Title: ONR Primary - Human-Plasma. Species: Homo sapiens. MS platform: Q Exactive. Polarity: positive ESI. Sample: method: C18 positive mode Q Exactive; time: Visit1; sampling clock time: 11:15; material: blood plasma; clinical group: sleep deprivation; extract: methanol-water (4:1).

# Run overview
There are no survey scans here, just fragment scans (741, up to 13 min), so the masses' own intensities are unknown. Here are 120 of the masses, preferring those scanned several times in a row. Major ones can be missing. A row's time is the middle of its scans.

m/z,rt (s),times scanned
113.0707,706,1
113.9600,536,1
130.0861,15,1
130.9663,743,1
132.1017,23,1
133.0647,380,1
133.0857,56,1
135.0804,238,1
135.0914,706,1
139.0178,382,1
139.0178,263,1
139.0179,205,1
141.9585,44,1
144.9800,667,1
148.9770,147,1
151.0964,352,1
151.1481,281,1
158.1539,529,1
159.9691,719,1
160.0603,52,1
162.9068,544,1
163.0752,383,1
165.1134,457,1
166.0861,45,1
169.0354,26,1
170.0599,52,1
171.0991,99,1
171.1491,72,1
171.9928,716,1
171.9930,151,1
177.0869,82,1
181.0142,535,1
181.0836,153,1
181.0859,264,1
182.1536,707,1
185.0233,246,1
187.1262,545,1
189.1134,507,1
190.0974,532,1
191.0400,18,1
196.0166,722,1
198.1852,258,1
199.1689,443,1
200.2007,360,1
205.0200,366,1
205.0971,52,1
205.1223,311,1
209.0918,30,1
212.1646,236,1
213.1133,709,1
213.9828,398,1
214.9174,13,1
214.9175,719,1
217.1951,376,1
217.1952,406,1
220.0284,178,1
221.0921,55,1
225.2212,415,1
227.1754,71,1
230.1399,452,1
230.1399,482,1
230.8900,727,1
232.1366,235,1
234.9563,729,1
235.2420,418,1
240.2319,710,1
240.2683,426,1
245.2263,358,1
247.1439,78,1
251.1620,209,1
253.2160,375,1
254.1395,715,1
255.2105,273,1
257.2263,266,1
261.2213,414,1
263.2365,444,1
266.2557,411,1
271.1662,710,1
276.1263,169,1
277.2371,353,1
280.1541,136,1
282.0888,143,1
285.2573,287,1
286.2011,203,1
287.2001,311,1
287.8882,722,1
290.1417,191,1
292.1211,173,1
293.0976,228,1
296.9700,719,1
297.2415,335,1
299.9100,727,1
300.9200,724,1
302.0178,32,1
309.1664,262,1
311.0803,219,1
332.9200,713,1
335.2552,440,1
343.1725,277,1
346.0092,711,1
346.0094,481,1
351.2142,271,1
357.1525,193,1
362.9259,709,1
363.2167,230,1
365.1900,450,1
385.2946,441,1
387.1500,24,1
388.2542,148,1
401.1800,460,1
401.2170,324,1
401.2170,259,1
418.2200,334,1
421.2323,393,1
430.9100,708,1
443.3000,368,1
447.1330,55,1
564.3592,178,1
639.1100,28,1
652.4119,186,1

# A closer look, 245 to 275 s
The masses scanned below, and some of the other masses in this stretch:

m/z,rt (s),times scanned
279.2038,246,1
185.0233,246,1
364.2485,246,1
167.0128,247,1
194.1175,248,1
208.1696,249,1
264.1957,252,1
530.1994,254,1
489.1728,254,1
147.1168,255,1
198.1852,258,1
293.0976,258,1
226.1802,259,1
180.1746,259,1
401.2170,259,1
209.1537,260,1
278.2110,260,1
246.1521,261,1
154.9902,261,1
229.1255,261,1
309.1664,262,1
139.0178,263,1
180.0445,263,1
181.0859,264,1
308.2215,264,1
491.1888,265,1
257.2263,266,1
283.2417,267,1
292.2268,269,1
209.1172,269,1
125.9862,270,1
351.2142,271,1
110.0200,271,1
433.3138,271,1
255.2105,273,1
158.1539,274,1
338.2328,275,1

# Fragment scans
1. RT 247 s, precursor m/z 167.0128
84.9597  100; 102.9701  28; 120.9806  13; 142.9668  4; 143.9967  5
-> Likely inorganic or metal-containing ion. Confidence 0.80.

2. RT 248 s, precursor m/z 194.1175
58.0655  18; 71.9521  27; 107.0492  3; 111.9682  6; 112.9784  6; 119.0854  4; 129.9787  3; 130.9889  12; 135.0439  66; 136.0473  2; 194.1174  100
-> Likely formula C11H16NO2 ([M]+, ion C11H16NO2+). Confidence 0.81.
Candidates for C11H16NO2 [M]+, with the chance of each: (4-carboxyphenyl)methyl-trimethylazanium, C[N+](C)(C)Cc1ccc(C(=O)O)cc1: 0.48; (3-carboxyphenyl)methyl-trimethylazanium, C[N+](C)(C)Cc1cccc(C(=O)O)c1: 0.03; none of these: 0.49
Peak formulas, by exact mass: 194.1174 C11H16NO2+ (precursor); 135.0439 C8H7O2+ (C3H9N lost); 119.0854 C9H11+ (C2H5NO2 lost); 107.0492 C7H7O+ (C4H9NO lost); 58.0655 C3H8N+

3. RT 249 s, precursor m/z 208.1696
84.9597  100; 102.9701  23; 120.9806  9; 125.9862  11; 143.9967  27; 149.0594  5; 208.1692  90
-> Ion formula probably C13H22NO+. A better scan would help confirm this. Some main peaks are unassigned, so the spectrum may be mixed.

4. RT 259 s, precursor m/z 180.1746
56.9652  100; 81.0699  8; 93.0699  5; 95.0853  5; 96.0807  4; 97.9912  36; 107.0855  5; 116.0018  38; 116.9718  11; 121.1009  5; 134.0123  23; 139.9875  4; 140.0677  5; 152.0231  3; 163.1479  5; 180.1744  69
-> Ion formula C12H22N+; adduct and structure open. May be an in-source fragment. Some main peaks are unassigned, so the spectrum may be mixed.

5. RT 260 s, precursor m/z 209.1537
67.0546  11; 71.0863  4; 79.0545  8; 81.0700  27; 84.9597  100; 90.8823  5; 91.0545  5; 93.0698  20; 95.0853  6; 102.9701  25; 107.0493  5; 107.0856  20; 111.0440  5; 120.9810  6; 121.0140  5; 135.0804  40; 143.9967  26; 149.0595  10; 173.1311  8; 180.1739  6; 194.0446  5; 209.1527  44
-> Ion formula probably C13H21O2+.

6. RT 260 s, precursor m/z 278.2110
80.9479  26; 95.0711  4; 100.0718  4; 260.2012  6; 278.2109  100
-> Ion formula probably C17H28NO2+.

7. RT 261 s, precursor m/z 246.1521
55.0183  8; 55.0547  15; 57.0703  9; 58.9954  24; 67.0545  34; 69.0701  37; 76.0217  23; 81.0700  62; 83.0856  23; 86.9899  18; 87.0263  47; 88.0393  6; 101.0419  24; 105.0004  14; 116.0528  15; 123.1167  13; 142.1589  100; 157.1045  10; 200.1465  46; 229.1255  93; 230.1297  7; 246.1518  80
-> [M+H]+ of C12H23NO2S, probably 2-octyl-1,3-thiazolidine-4-carboxylic acid, CCCCCCCCC1NC(C(=O)O)CS1. Confidence 0.70.
Candidates for C12H23NO2S [M+H]+, with the chance of each: 2-octyl-1,3-thiazolidine-4-carboxylic acid, CCCCCCCCC1NC(C(=O)O)CS1: 0.70; none of these: 0.30
Peak formulas, by exact mass: 246.1518 C12H24NO2S+ (precursor); 229.1255 C12H21O2S+ (NH3 lost); 200.1465 C11H22NS+ (CH2O2 lost); 157.1045 C9H17S+ (C3H7NO2 lost); 142.1589 C9H20N+; 123.1167 C9H15+; 116.0528 C5H10NS+; 105.0004 C3H5O2S+; 101.0419 C5H9S+; 88.0393 C3H6NO2+; 87.0263 C4H7S+; 86.9899 C3H3OS+; 83.0856 C6H11+; 81.0700 C6H9+; 76.0217 C2H6NS+; 69.0701 C5H9+; 67.0545 C5H7+; 58.9954 C2H3S+; 57.0703 C4H9+ (*CCCC); 55.0547 C4H7+; 55.0183 C3H3O+

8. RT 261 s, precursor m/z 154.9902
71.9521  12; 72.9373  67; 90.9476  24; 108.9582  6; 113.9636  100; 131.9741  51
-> Likely inorganic or metal-containing ion. Confidence 0.80.

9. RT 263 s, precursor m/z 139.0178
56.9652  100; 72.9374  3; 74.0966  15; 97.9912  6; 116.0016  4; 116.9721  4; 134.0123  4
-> Likely inorganic or metal-containing ion. Confidence 0.80.

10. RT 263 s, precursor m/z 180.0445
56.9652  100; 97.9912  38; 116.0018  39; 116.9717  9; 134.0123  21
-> Likely calcium adduct ion: CaC6H10N3O+. Confidence 0.52.

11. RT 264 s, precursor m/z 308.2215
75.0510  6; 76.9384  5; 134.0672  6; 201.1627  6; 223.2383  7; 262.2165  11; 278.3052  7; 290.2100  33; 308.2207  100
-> Ion formula C18H30NO3+; adduct and structure open.

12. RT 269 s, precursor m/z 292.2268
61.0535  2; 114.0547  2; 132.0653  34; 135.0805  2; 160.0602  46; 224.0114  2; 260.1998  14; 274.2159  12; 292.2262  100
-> Ion formula C18H30NO2+; adduct and structure open. A better scan would help confirm this.

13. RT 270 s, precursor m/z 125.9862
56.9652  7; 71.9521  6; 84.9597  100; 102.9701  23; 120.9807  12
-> Likely calcium adduct ion: CaC3H4NO2+. Confidence 0.65.

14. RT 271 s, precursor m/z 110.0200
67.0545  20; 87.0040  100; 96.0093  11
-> Likely inorganic or metal-containing ion. A better scan would help confirm this. Confidence 0.90.

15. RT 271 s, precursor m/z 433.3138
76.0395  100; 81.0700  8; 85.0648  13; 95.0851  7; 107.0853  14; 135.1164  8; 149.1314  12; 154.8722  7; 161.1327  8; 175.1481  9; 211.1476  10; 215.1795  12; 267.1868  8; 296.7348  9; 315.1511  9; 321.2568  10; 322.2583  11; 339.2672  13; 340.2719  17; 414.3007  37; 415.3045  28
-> Tentatively Glycoursodeoxycholic acid, CC(CCC(=O)NCC(=O)O)C1CCC2C3C(O)CC4CC(O)CCC4(C)C3CCC12C or a related isomer (C26H43NO5, [M+H-H2O]+). What was isolated is the M+1 isotope of that ion. Confidence 0.63.

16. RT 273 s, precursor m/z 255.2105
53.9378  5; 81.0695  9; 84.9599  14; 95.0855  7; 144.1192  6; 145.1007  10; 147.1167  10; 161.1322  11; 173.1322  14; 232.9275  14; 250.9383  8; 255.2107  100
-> Ion formula probably C19H27+. A better scan would help confirm this. Confidence 0.77.
Peak formulas, by exact mass: 255.2107 C19H27+ (precursor); 173.1322 C13H17+ (C6H10 lost); 161.1322 C12H17+ (C7H10 lost); 147.1167 C11H15+; 145.1007 C11H13+; 95.0855 C7H11+; 81.0695 C6H9+

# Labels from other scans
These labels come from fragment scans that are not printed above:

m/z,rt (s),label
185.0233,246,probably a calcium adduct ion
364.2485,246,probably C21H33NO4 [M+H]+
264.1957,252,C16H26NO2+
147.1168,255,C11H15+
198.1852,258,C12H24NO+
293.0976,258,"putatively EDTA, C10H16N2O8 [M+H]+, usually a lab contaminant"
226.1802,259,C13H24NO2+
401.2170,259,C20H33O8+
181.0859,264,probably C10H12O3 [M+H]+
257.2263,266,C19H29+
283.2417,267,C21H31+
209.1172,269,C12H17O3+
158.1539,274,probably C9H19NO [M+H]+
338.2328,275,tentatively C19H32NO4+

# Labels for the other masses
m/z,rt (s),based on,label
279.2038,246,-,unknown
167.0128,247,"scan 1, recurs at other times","probably an inorganic or metal-containing ion (perhaps background, or a peak's tail)"
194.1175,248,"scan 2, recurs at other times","probably C11H16NO2 [M]+ (perhaps background, or a peak's tail)"
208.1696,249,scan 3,tentatively C13H22NO+ (the spectrum may be mixed)
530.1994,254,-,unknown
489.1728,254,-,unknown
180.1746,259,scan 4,probably C12H22N+ (the spectrum may be mixed)
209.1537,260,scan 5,tentatively C13H21O2+
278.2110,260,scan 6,tentatively C17H28NO2+
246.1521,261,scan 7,"likely 2-octyl-1,3-thiazolidine-4-carboxylic acid, C12H23NO2S [M+H]+"
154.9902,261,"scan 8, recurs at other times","probably an inorganic or metal-containing ion (perhaps background, or a peak's tail)"
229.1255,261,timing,"probably [M+H-NH3]+ of the molecule that gives 246.1521 (likely 2-octyl-1,3-thiazolidine-4-carboxylic acid)"
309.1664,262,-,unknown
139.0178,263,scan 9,probably an inorganic or metal-containing ion
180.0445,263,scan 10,probably a calcium adduct ion
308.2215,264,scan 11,probably C18H30NO3+
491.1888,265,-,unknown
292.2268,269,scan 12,probably C18H30NO2+
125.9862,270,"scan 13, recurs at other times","probably a calcium adduct ion (perhaps background, or a peak's tail)"
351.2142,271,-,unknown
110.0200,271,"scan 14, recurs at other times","probably an inorganic or metal-containing ion (perhaps background, or a peak's tail)"
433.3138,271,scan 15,perhaps an isotope peak of C26H42NO4+
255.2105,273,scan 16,tentatively C19H27+

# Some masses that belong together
- At 261 s, 2 masses probably come from one molecule, likely 2-octyl-1,3-thiazolidine-4-carboxylic acid (C12H23NO2S): 246.1521 [M+H]+ and 229.1255 [M+H-NH3]+.